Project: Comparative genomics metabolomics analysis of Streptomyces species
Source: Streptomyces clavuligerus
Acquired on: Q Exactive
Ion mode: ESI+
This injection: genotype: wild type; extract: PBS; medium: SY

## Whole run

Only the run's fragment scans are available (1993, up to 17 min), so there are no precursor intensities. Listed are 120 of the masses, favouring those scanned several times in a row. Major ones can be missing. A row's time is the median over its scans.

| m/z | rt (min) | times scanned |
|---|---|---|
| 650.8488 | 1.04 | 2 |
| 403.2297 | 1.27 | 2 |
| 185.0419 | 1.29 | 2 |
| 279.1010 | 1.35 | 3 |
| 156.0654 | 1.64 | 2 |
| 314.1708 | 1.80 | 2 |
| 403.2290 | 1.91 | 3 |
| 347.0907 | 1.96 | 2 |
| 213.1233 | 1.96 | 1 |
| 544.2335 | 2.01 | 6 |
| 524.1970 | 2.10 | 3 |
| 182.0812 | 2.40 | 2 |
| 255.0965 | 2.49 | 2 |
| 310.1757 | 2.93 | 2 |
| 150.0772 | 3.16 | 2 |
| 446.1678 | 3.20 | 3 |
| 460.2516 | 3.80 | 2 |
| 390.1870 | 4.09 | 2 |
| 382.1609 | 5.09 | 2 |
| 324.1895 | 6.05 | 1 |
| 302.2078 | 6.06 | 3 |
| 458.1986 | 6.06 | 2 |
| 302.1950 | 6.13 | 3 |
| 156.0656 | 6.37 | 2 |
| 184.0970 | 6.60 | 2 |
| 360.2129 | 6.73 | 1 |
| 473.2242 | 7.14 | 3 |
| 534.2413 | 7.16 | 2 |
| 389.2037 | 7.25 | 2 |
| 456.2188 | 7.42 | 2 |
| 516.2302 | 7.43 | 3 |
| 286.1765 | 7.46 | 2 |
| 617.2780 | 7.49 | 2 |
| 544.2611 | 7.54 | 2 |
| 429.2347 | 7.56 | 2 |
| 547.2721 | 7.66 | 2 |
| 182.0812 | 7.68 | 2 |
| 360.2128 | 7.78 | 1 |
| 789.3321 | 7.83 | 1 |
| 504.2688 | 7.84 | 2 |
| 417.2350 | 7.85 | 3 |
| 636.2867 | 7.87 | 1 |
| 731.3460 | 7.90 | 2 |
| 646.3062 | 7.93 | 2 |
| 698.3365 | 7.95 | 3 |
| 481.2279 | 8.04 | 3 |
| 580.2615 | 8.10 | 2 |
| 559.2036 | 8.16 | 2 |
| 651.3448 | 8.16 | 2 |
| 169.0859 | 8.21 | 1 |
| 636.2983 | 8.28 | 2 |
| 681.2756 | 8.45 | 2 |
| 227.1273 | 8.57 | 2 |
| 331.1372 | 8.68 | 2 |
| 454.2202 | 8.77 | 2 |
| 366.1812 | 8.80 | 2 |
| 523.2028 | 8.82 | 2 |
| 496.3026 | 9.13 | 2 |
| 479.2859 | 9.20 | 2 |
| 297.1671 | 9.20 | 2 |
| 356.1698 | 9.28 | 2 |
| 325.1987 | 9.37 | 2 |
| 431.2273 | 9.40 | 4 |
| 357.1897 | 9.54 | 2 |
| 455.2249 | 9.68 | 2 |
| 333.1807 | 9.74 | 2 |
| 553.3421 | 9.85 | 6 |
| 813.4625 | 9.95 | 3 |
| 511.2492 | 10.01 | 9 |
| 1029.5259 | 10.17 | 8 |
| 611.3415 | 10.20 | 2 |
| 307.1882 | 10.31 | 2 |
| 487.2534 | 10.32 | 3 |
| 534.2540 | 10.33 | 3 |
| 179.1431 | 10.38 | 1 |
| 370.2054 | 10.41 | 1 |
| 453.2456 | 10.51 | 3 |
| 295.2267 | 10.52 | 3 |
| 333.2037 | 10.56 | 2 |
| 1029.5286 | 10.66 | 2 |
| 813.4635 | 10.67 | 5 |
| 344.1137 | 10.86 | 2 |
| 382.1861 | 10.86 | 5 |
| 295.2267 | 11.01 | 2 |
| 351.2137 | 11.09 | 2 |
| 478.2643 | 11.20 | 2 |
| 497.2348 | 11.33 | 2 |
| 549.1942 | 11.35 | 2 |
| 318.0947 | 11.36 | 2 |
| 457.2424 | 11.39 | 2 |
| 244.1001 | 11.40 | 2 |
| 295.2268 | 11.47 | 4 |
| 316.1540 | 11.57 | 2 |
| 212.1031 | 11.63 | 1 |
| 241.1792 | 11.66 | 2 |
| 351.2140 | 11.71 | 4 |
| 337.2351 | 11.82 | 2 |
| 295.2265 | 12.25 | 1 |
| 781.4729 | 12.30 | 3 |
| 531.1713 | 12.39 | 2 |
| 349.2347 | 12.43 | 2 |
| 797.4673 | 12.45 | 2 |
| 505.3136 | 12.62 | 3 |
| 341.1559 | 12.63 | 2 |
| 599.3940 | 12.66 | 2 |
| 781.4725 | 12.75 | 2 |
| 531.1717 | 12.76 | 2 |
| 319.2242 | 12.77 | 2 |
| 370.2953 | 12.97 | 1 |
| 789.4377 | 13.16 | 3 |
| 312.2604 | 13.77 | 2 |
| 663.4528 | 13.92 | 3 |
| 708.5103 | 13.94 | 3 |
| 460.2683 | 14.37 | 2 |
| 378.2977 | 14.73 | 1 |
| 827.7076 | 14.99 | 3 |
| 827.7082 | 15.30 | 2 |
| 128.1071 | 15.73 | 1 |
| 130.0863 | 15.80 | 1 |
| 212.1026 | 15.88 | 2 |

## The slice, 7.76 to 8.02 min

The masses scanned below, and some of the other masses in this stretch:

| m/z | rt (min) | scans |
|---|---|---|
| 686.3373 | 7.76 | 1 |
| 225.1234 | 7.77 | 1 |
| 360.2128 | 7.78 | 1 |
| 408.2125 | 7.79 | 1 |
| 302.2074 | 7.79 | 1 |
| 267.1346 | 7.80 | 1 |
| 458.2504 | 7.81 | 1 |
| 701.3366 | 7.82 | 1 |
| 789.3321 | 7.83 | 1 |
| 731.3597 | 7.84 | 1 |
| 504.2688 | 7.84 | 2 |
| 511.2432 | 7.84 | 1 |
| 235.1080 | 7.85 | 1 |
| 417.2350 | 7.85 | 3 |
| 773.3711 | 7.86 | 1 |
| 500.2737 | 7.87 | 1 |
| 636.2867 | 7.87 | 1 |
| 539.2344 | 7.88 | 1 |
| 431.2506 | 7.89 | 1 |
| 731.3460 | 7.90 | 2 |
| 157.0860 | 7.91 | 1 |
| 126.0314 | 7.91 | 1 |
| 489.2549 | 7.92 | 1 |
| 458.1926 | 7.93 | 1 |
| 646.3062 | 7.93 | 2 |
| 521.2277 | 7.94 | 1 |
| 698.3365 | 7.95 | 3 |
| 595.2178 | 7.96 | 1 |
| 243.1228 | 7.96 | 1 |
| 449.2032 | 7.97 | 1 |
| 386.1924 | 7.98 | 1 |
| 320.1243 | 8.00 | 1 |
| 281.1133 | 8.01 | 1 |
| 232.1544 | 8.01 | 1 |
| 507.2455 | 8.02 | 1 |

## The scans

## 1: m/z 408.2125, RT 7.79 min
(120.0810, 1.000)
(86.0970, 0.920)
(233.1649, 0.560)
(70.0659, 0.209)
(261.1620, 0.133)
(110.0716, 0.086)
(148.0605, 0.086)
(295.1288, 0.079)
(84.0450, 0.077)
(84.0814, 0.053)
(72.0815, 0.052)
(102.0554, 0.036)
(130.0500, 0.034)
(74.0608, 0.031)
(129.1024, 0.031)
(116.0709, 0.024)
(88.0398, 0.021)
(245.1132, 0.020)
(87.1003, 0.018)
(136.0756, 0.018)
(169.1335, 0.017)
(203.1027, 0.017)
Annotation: Fragment formulas: 233.1649 C14H21N2O+, 148.0605 C5H10NO4+, 120.0810 C8H10N+, 110.0716 C5H8N3+, 86.0970 C5H12N+, 70.0659 C4H8N+. Likely formula C20H29N3O6 ([M+H]+, ion C20H30N3O6+). Confidence 0.98. Likely class: Polypeptides.
Possible structures for C20H29N3O6 [M+H]+ (probability): Leu-Phe-Glu, CC(C)CC(N)C(=O)NC(Cc1ccccc1)C(=O)NC(CCC(=O)O)C(=O)O: 0.28 | Ile-Phe-Glu, CCC(C)C(N)C(=O)NC(Cc1ccccc1)C(=O)NC(CCC(=O)O)C(=O)O: 0.17 | something else: 0.55

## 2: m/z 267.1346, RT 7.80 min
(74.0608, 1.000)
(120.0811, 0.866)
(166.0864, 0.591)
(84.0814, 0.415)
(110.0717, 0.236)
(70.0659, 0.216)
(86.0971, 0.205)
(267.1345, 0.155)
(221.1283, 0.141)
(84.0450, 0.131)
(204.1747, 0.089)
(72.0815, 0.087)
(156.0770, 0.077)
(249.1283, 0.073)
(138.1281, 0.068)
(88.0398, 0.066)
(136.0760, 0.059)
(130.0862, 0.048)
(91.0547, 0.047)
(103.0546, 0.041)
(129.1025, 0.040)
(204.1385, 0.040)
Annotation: H-Thr-Phe-OH, CC(O)C(N)C(=O)NC(Cc1ccccc1)C(=O)O or a close isomer (C13H18N2O4, [M+H]+). Confidence 0.93. Likely class: Carboxylic acids and derivatives.
Possible structures for C13H18N2O4 [M+H]+ (probability): H-Thr-Phe-OH, CC(O)C(N)C(=O)NC(Cc1ccccc1)C(=O)O: 0.46 | something else: 0.54

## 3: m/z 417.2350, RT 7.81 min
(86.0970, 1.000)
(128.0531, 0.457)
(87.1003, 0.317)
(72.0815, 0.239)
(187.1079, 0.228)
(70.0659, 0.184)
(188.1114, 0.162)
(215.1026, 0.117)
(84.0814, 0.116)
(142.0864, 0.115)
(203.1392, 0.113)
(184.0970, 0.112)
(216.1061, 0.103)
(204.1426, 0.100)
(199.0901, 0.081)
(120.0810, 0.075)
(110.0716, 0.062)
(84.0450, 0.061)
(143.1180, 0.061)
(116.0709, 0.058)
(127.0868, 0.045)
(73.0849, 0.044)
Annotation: Tentative composition C18H33N4O7+. The call may need more than this one scan. Confidence 0.63.

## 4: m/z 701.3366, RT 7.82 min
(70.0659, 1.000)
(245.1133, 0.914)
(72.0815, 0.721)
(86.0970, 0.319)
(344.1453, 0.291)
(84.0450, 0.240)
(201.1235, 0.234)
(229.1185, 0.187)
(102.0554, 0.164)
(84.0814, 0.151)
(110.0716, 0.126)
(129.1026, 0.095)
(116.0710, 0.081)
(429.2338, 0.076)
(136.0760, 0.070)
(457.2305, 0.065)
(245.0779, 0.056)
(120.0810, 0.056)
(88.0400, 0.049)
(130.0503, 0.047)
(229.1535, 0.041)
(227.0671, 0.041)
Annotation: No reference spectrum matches. No confident formula. Low-mass fragments fit 110.0716 C5H8N3+, 102.0554 C4H8NO2+, 86.0970 C5H12N+, 84.0814 C5H10N+, 84.0450 C4H6NO+. Often a marker: 86.0970 (leucine or isoleucine immonium), 84.0814 (lysine or pipecolate immonium), 84.0450 (glutamate or glutamine fragment); isomers are possible.

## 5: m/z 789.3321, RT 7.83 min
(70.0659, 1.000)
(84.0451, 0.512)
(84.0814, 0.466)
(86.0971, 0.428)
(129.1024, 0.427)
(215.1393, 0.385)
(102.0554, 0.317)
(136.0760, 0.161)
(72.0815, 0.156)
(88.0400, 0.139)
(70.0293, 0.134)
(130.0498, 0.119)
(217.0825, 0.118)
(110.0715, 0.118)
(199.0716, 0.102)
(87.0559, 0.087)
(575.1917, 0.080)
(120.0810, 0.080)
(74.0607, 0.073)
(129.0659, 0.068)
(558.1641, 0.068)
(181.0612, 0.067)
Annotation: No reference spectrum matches. No confident formula. Low-mass fragments fit 129.1024 C6H13N2O+, 102.0554 C4H8NO2+, 86.0971 C5H12N+, 84.0814 C5H10N+, 84.0451 C4H6NO+. Often a marker: 84.0814 (lysine or pipecolate immonium), 84.0451 (glutamate or glutamine fragment); isomers are possible.

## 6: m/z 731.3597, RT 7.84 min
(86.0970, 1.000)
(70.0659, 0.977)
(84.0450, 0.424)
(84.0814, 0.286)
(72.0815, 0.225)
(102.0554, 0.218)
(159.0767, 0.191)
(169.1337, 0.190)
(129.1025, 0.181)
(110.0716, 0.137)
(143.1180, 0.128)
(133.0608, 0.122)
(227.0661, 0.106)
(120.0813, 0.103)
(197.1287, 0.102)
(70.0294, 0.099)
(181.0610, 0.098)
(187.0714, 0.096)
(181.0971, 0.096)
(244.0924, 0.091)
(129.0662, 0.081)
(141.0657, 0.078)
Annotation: Tentative composition C30H51N8O13+. Confidence 0.61.

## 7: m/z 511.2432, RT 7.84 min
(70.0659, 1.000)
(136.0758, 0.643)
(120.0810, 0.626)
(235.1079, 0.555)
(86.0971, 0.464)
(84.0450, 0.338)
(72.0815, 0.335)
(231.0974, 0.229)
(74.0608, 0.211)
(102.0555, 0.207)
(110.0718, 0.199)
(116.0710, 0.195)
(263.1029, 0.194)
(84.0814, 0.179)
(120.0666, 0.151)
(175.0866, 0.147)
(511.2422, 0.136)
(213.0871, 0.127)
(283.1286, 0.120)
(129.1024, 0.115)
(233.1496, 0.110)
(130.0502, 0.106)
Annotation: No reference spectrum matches. No confident formula. Low-mass fragments fit 136.0758 C8H10NO+, 120.0810 C8H10N+, 102.0555 C4H8NO2+, 86.0971 C5H12N+, 84.0450 C4H6NO+. Often a marker: 136.0758 (tyrosine immonium), 120.0810 (phenylalanine immonium), 86.0971 (leucine or isoleucine immonium); isomers are possible.

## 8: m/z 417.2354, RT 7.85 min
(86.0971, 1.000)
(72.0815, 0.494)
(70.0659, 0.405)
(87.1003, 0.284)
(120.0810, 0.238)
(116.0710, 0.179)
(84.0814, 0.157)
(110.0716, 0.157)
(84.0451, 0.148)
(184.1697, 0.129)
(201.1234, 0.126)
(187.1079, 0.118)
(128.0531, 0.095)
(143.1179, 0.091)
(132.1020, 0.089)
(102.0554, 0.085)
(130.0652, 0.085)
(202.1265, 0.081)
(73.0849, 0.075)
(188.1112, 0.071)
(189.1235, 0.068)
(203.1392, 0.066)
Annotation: Tentative composition C18H33N4O7+. Confidence 0.66.

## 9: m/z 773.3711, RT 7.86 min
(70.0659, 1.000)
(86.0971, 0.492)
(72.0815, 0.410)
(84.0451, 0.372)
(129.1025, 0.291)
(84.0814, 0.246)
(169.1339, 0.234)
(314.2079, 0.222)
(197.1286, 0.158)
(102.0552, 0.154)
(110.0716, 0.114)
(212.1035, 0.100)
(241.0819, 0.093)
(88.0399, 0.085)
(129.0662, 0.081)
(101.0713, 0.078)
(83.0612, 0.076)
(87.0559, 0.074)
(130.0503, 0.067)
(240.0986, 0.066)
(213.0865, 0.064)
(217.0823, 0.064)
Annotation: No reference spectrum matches. No confident formula. Low-mass fragments fit 169.1339 C9H17N2O+, 129.1025 C6H13N2O+, 86.0971 C5H12N+, 84.0814 C5H10N+, 84.0451 C4H6NO+. Often a marker: 86.0971 (leucine or isoleucine immonium), 84.0814 (lysine or pipecolate immonium), 84.0451 (glutamate or glutamine fragment); isomers are possible.

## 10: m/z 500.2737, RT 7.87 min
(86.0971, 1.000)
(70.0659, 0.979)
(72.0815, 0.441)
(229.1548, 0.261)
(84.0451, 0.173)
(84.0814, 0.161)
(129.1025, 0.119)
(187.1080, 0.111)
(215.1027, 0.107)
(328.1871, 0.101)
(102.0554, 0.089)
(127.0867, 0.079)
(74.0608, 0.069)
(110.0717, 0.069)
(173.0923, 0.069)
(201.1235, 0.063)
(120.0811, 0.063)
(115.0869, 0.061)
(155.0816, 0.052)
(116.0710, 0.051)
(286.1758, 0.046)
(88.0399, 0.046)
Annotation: Peaks explained: 229.1548 C11H21N2O3+, 86.0971 C5H12N+, 72.0815 C4H10N+, 70.0659 C4H8N+. Tentative composition C22H38N5O8+. Confidence 0.54.

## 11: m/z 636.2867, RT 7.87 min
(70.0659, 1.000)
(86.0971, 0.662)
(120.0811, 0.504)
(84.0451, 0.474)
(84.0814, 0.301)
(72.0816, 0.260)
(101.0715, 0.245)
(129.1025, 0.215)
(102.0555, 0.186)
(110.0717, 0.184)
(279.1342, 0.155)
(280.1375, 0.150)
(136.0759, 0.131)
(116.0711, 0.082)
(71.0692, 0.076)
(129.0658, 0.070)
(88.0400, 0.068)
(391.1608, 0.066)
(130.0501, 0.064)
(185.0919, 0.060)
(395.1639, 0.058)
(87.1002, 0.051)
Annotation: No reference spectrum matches. No confident formula. Low-mass fragments fit 120.0811 C8H10N+, 101.0715 C4H9N2O+, 86.0971 C5H12N+, 84.0814 C5H10N+, 84.0451 C4H6NO+. Often a marker: 120.0811 (phenylalanine immonium), 86.0971 (leucine or isoleucine immonium), 84.0814 (lysine or pipecolate immonium); isomers are possible.

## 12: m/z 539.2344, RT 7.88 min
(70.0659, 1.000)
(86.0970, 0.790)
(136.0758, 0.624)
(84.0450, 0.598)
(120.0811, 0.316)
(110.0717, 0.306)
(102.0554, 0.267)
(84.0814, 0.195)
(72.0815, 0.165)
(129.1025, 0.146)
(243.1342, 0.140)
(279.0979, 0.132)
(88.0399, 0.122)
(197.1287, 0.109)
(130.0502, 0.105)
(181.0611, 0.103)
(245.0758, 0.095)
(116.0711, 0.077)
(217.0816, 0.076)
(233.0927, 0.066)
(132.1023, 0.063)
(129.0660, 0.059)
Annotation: Tentative composition C24H35N4O10+. Confidence 0.57. Likely class: Polypeptides.

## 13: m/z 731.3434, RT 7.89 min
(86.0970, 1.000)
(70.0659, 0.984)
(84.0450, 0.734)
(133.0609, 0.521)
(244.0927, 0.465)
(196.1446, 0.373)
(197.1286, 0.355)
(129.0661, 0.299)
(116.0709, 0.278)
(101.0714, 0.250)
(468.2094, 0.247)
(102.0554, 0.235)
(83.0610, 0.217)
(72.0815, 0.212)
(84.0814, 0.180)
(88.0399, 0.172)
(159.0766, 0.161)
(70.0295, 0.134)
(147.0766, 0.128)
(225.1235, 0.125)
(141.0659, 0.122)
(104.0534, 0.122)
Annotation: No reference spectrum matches. No confident formula. Low-mass fragments fit 129.0661 C5H9N2O2+, 116.0709 C5H10NO2+, 101.0714 C4H9N2O+, 86.0970 C5H12N+, 84.0450 C4H6NO+. Often a marker: 86.0970 (leucine or isoleucine immonium), 84.0450 (glutamate or glutamine fragment); isomers are possible.

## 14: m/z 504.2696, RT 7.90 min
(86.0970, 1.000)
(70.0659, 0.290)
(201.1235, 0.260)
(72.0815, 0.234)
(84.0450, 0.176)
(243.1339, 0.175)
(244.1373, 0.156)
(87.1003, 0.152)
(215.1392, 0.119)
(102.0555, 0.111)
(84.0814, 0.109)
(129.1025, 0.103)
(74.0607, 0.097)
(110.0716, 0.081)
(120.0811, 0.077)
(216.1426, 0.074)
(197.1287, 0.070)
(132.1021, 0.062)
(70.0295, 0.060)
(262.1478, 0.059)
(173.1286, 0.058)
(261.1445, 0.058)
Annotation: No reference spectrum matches. No confident formula. Low-mass fragments fit 129.1025 C6H13N2O+, 102.0555 C4H8NO2+, 86.0970 C5H12N+, 84.0814 C5H10N+, 84.0450 C4H6NO+. Often a marker: 86.0970 (leucine or isoleucine immonium), 84.0450 (glutamate or glutamine fragment); isomers are possible.

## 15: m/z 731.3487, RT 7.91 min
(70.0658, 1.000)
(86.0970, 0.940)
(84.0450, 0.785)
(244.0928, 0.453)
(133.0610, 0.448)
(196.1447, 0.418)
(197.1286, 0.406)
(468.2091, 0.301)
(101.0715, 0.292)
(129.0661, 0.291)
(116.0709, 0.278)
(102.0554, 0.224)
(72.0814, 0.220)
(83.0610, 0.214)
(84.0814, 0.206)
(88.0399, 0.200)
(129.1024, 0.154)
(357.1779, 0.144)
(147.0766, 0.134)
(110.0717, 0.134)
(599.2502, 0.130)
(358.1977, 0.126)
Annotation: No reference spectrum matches. No confident formula. Low-mass fragments fit 129.0661 C5H9N2O2+, 116.0709 C5H10NO2+, 101.0715 C4H9N2O+, 86.0970 C5H12N+, 84.0450 C4H6NO+. Often a marker: 86.0970 (leucine or isoleucine immonium), 84.0450 (glutamate or glutamine fragment); isomers are possible.

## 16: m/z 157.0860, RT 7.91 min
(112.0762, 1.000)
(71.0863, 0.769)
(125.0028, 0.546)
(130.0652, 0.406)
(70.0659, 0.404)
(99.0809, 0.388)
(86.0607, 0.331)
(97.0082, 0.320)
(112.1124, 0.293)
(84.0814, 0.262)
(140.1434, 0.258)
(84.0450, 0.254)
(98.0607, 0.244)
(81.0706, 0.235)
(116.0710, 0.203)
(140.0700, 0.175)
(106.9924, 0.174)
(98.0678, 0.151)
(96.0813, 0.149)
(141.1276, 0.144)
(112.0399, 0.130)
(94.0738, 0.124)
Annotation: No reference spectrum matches. No confident formula. Mass differences fit C3H2O3 to 71.0863. Low-mass fragments fit 112.0762 C6H10NO+, 99.0809 C6H11O+, 86.0607 C4H8NO+, 84.0814 C5H10N+, 84.0450 C4H6NO+. Often a marker: 84.0814 (lysine or pipecolate immonium), 84.0450 (glutamate or glutamine fragment); isomers are possible.

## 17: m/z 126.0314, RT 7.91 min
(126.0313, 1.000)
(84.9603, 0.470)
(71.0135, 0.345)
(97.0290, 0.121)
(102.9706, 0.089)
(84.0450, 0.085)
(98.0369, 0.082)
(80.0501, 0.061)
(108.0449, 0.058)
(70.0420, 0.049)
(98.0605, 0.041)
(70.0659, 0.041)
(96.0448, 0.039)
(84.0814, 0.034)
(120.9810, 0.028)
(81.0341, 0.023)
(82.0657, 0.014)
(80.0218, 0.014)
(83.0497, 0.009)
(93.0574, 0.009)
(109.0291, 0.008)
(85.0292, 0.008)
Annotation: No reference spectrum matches. No confident formula. Mass differences fit CO to 98.0369. Low-mass fragments fit 97.0290 C5H5O2+.

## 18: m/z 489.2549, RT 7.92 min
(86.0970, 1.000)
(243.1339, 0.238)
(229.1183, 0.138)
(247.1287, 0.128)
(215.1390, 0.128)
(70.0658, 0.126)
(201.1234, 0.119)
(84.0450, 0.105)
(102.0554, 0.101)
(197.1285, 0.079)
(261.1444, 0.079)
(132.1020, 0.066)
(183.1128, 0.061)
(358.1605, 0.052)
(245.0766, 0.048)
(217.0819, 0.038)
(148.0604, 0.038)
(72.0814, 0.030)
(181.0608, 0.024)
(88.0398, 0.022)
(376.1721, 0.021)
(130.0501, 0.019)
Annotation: Peaks explained: 243.1339 C11H19N2O4+, 229.1183 C10H17N2O4+, 86.0970 C5H12N+. Likely formula C21H36N4O9 ([M+H]+, ion C21H37N4O9+). Confidence 0.90. Likely class: Polypeptides.

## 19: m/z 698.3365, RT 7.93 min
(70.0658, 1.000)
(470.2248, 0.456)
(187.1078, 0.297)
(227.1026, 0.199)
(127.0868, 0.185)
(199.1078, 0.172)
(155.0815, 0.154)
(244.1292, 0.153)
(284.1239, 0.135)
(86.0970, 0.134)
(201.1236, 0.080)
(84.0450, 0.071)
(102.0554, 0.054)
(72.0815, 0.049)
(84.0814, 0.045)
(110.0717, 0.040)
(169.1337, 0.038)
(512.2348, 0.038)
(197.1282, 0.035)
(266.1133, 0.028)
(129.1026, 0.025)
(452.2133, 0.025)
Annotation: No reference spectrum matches. No confident formula. Low-mass fragments fit 155.0815 C7H11N2O2+, 127.0868 C6H11N2O+, 102.0554 C4H8NO2+, 86.0970 C5H12N+, 84.0450 C4H6NO+.

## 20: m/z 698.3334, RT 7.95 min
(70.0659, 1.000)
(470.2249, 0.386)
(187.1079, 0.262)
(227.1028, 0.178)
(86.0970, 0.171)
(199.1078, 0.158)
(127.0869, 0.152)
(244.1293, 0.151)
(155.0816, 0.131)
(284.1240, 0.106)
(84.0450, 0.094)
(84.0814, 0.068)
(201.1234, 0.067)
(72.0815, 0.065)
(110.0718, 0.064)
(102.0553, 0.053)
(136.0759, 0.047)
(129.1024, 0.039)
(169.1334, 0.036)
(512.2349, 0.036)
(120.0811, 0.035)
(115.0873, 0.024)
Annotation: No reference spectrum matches. No confident formula. Low-mass fragments fit 155.0816 C7H11N2O2+, 127.0869 C6H11N2O+, 86.0970 C5H12N+, 84.0814 C5H10N+, 84.0450 C4H6NO+. Often a marker: 86.0970 (leucine or isoleucine immonium); isomers are possible.

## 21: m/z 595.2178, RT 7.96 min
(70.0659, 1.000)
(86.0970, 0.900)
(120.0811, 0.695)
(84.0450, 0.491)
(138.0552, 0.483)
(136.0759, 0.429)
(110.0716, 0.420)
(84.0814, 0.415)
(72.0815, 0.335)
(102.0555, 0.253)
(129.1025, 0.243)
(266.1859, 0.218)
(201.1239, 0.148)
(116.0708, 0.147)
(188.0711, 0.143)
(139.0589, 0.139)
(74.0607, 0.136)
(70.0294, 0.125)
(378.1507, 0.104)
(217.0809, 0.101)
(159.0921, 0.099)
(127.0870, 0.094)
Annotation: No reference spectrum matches. No confident formula. Low-mass fragments fit 138.0552 C7H8NO2+, 136.0759 C8H10NO+, 120.0811 C8H10N+, 86.0970 C5H12N+, 84.0450 C4H6NO+. Often a marker: 136.0759 (tyrosine immonium), 120.0811 (phenylalanine immonium), 86.0970 (leucine or isoleucine immonium); isomers are possible.

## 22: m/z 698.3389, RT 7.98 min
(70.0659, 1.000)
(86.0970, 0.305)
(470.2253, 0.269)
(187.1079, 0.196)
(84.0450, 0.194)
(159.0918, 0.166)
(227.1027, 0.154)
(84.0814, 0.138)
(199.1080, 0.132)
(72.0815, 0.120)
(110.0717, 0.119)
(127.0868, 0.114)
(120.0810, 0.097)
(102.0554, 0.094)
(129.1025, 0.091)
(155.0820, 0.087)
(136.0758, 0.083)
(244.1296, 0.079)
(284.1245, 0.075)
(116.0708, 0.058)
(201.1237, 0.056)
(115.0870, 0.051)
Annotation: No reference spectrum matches. No confident formula. Low-mass fragments fit 159.0918 C10H11N2+, 110.0717 C5H8N3+, 86.0970 C5H12N+, 84.0814 C5H10N+, 84.0450 C4H6NO+. Often a marker: 159.0918 (tryptophan immonium), 86.0970 (leucine or isoleucine immonium), 84.0450 (glutamate or glutamine fragment); isomers are possible.

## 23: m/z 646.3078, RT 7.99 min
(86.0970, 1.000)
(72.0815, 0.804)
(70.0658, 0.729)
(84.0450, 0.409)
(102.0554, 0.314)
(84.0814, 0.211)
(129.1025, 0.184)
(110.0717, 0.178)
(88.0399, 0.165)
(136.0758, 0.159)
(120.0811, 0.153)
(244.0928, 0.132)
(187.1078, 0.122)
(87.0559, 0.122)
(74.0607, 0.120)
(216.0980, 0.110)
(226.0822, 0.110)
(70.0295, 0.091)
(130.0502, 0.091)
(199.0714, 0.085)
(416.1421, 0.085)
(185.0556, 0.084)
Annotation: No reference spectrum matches. No confident formula. Low-mass fragments fit 129.1025 C6H13N2O+, 102.0554 C4H8NO2+, 86.0970 C5H12N+, 84.0814 C5H10N+, 84.0450 C4H6NO+. Often a marker: 86.0970 (leucine or isoleucine immonium), 84.0814 (lysine or pipecolate immonium), 84.0450 (glutamate or glutamine fragment); isomers are possible.

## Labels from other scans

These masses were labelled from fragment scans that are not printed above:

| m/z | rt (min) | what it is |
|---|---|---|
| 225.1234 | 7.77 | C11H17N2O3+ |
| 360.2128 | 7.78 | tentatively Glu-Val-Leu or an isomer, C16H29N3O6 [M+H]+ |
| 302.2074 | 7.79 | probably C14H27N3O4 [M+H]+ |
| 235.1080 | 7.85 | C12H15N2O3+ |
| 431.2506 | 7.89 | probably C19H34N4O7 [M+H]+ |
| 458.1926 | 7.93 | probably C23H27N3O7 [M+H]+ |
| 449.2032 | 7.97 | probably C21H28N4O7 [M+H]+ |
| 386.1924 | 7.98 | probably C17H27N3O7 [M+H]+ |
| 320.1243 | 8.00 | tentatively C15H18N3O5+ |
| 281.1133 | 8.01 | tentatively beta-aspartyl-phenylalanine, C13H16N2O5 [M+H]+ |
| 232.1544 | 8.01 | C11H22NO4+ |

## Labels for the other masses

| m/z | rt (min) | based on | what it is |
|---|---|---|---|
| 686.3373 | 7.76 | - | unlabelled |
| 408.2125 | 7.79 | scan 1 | probably C20H29N3O6 [M+H]+ |
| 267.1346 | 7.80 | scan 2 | H-Thr-Phe-OH or an isomer, C13H18N2O4 [M+H]+ |
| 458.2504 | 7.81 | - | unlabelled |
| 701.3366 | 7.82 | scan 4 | unlabelled |
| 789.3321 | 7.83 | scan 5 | unlabelled |
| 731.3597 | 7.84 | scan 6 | tentatively C30H51N8O13+ |
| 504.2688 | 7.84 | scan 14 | unlabelled |
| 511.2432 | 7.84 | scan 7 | unlabelled |
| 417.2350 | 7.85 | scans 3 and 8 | tentatively C18H33N4O7+ |
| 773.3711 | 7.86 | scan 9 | unlabelled |
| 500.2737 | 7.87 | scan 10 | tentatively C22H38N5O8+ |
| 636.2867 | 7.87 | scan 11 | unlabelled |
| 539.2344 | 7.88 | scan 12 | tentatively C24H35N4O10+ |
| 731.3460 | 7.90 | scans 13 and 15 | unlabelled |
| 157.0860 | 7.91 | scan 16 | unlabelled |
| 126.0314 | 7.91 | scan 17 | unlabelled |
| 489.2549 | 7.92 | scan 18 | probably C21H36N4O9 [M+H]+ |
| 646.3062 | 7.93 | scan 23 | unlabelled |
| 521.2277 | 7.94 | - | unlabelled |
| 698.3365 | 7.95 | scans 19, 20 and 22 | unlabelled |
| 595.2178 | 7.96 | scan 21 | unlabelled |
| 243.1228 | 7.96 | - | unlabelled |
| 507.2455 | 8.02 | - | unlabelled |